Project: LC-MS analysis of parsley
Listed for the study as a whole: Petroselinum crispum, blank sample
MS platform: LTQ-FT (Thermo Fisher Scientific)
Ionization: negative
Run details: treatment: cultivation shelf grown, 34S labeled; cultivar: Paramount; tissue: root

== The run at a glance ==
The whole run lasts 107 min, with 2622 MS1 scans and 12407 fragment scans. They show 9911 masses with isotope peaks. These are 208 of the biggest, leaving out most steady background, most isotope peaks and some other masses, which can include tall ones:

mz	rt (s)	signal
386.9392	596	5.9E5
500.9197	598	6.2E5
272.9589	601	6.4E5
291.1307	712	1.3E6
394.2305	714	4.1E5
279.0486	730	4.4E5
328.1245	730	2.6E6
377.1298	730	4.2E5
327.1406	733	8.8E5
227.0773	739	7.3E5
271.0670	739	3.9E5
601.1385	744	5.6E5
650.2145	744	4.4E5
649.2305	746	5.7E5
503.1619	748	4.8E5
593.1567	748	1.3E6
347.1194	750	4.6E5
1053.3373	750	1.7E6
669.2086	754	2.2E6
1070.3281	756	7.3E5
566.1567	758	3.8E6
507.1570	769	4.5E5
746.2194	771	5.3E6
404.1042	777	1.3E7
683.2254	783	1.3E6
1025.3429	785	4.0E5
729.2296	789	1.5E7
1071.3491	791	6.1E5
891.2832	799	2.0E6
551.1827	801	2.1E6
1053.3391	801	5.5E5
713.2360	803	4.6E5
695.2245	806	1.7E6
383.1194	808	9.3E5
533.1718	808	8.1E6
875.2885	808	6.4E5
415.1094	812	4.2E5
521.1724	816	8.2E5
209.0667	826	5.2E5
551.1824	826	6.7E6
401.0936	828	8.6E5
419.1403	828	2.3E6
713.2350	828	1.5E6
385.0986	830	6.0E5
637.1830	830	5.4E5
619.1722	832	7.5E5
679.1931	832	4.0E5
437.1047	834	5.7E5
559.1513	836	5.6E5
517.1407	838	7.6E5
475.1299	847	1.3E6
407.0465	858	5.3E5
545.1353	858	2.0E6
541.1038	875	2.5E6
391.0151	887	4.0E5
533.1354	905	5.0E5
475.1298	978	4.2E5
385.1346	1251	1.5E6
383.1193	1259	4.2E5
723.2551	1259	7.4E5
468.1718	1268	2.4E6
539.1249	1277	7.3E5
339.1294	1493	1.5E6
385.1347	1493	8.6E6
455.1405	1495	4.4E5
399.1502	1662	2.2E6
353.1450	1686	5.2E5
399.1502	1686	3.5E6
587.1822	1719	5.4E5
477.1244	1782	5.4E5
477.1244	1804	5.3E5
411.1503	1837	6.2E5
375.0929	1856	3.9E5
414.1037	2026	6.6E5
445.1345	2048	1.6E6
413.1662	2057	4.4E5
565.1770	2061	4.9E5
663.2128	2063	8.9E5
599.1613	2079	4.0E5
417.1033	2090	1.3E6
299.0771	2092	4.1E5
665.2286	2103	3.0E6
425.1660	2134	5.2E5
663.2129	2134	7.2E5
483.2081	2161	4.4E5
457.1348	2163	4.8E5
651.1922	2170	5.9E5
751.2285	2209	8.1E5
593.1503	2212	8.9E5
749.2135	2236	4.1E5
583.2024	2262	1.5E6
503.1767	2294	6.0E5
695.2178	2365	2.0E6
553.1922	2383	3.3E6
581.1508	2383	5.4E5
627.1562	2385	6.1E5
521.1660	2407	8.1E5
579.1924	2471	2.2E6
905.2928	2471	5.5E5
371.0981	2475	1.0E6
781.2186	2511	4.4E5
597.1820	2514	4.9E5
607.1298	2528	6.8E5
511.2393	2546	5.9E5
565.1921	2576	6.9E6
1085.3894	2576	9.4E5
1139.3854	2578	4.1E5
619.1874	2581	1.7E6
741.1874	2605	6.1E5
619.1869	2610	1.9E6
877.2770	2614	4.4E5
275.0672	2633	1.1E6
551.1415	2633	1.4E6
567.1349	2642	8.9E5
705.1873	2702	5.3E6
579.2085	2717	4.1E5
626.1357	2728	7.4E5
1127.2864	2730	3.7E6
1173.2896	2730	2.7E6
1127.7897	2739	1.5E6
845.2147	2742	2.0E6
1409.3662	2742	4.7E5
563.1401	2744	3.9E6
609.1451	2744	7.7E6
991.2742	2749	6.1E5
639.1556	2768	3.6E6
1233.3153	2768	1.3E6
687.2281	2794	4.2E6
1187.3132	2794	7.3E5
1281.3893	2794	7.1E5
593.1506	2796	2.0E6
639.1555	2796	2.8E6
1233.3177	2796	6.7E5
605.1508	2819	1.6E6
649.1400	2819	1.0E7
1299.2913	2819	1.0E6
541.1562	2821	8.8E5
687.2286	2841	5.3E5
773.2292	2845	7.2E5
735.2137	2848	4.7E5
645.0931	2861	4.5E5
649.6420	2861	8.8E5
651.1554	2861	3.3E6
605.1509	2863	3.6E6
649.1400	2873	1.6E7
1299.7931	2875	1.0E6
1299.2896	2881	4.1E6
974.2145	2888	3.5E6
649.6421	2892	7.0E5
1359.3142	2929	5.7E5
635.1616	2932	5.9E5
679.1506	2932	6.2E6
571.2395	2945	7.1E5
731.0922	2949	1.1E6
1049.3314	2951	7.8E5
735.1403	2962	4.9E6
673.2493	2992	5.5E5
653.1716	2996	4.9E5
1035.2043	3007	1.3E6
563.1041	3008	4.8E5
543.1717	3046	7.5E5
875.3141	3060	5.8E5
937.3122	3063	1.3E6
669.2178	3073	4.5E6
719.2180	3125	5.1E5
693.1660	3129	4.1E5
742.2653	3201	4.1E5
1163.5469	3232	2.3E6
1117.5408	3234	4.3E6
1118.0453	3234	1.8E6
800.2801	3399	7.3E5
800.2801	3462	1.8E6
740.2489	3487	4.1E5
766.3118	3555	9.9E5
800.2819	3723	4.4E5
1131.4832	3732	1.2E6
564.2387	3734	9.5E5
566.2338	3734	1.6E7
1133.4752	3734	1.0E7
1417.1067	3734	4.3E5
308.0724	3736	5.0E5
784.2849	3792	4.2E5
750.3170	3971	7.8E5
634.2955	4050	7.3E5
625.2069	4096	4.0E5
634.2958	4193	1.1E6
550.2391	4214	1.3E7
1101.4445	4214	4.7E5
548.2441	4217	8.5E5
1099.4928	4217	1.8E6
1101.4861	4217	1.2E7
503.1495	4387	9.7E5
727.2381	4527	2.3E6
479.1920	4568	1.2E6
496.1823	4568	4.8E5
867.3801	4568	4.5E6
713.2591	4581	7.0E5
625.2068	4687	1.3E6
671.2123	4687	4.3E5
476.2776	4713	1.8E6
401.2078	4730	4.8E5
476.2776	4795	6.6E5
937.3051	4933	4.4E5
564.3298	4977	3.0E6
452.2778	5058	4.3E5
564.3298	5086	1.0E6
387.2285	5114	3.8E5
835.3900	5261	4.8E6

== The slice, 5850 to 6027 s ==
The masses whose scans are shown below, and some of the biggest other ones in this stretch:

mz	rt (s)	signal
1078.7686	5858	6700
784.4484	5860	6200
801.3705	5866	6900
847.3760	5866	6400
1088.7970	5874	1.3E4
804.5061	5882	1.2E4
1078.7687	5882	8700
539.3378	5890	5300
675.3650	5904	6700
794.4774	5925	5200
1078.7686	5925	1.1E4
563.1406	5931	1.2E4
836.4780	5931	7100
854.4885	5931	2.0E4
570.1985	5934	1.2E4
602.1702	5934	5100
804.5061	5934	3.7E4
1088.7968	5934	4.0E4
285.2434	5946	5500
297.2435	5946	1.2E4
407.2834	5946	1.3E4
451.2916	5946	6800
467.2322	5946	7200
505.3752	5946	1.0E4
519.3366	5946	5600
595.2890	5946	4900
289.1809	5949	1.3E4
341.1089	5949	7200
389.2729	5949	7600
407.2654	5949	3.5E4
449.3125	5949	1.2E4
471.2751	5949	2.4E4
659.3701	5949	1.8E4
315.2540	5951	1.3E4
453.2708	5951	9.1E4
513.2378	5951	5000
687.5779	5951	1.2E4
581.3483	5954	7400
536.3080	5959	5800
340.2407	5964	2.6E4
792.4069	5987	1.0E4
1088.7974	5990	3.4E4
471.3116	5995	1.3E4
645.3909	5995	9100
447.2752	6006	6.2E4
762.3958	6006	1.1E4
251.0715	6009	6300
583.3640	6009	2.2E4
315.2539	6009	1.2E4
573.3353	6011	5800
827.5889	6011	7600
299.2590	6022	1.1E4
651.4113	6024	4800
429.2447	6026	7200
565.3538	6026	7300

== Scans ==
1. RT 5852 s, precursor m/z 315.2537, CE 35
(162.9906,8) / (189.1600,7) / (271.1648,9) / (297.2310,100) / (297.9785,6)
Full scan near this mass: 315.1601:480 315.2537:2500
Best ion formula, uncertain: C18H35O4-. Much of the strong signal is not assigned to this ion.

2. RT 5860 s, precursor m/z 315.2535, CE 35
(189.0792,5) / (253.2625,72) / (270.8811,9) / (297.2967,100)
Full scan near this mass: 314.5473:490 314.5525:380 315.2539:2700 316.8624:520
Best ion formula, uncertain: C18H35O4-. Much of the strong signal is not assigned to this ion.

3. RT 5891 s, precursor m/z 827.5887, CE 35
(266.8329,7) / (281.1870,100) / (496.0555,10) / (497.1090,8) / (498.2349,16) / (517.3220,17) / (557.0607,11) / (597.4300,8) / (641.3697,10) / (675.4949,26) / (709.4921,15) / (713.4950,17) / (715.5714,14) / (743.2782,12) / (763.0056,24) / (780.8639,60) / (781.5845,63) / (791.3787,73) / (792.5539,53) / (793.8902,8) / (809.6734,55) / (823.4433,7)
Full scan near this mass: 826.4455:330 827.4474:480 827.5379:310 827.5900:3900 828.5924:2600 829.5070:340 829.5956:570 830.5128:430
Mass differences fit H2O + NH3 to 792.5539, CH2O2 to 781.5845.

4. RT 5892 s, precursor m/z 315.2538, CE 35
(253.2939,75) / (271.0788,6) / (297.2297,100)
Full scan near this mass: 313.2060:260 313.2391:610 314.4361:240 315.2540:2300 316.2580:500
Best ion formula, uncertain: C18H35O4-. Much of the strong signal is not assigned to this ion.

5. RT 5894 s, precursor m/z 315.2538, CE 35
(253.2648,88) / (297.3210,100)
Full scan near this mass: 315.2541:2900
Best ion formula, uncertain: C18H35O4-. Much of the strong signal is not assigned to this ion.

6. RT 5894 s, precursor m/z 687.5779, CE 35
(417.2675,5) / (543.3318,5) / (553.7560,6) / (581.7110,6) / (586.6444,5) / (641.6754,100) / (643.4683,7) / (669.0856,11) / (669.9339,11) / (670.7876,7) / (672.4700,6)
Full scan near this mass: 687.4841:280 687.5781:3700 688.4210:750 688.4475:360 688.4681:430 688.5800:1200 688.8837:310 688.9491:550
Best ion formula, uncertain: C40H79O8-. Much of the strong signal is not assigned to this ion.

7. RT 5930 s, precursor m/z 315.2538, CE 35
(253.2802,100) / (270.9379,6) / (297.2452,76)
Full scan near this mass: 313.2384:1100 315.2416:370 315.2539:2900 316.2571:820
Ion formula C18H35O4-; adduct and structure open. Much of the strong signal is not assigned to this ion.

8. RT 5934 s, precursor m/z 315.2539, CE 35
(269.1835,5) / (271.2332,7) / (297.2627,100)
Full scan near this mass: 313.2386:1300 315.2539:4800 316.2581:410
Best ion formula, uncertain: C18H35O4-. Much of the strong signal is not assigned to this ion.

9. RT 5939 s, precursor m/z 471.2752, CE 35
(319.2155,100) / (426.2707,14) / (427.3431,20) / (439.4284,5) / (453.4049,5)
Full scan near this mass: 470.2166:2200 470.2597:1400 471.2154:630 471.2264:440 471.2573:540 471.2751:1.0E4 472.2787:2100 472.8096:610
Best ion formula, uncertain: C28H39O6-. This scan alone may not settle the call.

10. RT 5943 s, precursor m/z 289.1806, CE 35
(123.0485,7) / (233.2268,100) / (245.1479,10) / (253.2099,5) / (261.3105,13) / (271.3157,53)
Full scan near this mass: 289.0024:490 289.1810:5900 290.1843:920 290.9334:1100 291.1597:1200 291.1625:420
Best ion formula, uncertain: C18H25O3-. Much of the strong signal is not assigned to this ion.

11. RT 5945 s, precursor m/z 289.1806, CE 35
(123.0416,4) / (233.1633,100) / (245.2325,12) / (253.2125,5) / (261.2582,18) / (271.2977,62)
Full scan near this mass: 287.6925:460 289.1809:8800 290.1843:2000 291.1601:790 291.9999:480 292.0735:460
Best ion formula, uncertain: C18H25O3-. Much of the strong signal is not assigned to this ion.

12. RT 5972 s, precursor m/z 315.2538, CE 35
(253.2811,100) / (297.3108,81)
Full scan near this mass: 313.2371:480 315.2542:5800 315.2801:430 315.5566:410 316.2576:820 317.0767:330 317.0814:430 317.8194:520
Best ion formula, uncertain: C18H35O4-. Much of the strong signal is not assigned to this ion.

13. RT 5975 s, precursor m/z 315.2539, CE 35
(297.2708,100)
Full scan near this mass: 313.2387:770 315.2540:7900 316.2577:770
Best ion formula, uncertain: C18H35O4-. Much of the strong signal is not assigned to this ion.

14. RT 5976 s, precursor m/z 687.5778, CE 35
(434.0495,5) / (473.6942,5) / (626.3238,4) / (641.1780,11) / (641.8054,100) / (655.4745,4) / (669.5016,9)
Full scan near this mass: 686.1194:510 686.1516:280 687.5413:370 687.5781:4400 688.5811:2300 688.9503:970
Best ion formula, uncertain: C40H79O8-. Much of the strong signal is not assigned to this ion.

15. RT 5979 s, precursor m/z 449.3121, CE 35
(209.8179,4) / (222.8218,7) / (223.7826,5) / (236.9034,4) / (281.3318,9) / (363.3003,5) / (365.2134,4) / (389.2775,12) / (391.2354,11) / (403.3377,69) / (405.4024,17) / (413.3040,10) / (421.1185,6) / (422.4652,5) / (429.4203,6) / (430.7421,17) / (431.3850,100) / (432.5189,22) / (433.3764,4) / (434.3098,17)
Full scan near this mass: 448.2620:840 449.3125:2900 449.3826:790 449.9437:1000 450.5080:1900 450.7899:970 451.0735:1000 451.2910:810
Best ion formula, uncertain: C23H45O8-. This scan alone may not settle the call. Much of the strong signal is not assigned to this ion.

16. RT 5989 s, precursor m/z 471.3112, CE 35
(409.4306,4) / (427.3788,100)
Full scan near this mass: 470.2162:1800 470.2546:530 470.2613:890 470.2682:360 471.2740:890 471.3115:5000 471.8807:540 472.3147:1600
Best ion formula, uncertain: C29H43O5-. Much of the strong signal is not assigned to this ion.

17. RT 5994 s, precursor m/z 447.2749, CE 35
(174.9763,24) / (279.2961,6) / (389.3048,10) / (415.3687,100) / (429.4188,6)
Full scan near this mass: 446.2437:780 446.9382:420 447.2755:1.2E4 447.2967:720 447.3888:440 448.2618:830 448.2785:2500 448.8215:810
Ion formula C26H39O6-; adduct and structure open. This scan alone may not settle the call. Much of the strong signal is not assigned to this ion.

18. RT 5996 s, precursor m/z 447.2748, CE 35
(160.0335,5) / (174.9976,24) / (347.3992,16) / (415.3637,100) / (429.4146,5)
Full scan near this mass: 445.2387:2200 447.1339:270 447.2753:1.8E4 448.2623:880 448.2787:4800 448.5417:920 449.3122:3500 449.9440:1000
Ion formula C26H39O6-; adduct and structure open. This scan alone may not settle the call. Much of the strong signal is not assigned to this ion.

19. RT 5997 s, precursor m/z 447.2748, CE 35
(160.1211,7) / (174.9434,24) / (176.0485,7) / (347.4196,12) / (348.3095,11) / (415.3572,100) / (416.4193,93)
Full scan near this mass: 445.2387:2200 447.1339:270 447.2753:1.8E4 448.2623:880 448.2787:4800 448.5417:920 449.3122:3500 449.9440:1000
Ion formula C26H39O6-; adduct and structure open. This scan alone may not settle the call. Much of the strong signal is not assigned to this ion.

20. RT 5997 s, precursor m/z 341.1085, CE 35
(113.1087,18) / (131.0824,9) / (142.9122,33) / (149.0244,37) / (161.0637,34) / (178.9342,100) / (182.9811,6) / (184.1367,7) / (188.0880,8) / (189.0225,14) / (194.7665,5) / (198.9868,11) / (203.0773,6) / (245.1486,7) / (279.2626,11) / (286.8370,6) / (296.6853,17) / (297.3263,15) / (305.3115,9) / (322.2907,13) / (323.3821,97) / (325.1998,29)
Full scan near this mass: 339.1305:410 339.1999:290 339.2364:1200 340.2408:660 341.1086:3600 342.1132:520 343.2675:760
No annotation.

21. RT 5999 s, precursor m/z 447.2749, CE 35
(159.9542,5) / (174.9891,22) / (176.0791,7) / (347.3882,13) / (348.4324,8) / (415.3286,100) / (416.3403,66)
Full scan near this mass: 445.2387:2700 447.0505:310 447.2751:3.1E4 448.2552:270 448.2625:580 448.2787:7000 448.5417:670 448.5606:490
Ion formula C26H39O6-; adduct and structure open. This scan alone may not settle the call. Much of the strong signal is not assigned to this ion.

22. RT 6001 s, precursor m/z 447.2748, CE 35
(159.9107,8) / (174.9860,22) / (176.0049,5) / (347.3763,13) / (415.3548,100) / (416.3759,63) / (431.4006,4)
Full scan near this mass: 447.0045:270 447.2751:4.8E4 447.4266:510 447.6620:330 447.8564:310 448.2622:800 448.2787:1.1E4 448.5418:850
Ion formula C26H39O6-; adduct and structure open. This scan alone may not settle the call. Much of the strong signal is not assigned to this ion.

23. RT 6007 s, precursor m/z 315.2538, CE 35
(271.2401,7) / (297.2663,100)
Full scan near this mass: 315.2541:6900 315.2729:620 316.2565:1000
Best ion formula, uncertain: C18H35O4-. Much of the strong signal is not assigned to this ion.

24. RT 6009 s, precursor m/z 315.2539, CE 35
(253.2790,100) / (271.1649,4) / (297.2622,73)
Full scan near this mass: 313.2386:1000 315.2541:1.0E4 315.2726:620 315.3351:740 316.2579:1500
Best ion formula, uncertain: C18H35O4-. Much of the strong signal is not assigned to this ion.

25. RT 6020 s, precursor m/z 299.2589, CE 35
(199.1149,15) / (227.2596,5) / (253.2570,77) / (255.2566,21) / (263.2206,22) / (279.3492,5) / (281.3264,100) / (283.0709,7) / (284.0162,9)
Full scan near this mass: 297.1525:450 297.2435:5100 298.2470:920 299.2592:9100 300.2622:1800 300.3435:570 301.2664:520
Best ion formula, uncertain: C18H35O3-. Much of the strong signal is not assigned to this ion.

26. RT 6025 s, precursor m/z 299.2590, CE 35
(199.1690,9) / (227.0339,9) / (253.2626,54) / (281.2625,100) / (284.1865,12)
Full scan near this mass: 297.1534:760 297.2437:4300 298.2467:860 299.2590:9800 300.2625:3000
Best ion formula, uncertain: C18H35O3-. Much of the strong signal is not assigned to this ion.

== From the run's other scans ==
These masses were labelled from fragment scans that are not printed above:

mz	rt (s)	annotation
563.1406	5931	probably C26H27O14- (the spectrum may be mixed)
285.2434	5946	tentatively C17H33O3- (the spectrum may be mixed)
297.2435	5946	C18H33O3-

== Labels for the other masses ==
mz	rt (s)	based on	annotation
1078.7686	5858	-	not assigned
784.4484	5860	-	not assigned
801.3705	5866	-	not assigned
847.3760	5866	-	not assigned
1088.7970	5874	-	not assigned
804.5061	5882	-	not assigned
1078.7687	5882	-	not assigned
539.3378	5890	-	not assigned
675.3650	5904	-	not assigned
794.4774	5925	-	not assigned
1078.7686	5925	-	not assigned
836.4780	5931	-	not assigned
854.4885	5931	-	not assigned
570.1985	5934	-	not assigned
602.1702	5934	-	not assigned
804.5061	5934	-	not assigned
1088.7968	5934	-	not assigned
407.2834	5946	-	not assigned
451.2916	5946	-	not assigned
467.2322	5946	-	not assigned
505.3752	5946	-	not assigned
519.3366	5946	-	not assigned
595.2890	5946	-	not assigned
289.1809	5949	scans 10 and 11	tentatively C18H25O3- (the spectrum may be mixed)
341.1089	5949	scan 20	not assigned
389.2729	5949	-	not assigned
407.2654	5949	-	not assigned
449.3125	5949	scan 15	tentatively C23H45O8- (the spectrum may be mixed)
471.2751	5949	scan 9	tentatively C28H39O6-
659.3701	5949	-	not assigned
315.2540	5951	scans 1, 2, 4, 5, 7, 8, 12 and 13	tentatively C18H35O4- (the spectrum may be mixed)
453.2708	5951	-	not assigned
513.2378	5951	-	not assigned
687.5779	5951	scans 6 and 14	tentatively C40H79O8- (the spectrum may be mixed)
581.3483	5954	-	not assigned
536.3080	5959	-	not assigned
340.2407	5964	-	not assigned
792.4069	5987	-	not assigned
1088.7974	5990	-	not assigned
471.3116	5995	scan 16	tentatively C29H43O5- (the spectrum may be mixed)
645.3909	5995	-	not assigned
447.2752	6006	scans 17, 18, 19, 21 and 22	probably C26H39O6- (the spectrum may be mixed)
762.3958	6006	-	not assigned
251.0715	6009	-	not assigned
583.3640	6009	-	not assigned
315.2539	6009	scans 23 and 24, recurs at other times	tentatively C18H35O4- (the spectrum may be mixed) (perhaps background, or a peak's tail)
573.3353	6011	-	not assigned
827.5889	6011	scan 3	not assigned
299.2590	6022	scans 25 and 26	tentatively C18H35O3- (the spectrum may be mixed)
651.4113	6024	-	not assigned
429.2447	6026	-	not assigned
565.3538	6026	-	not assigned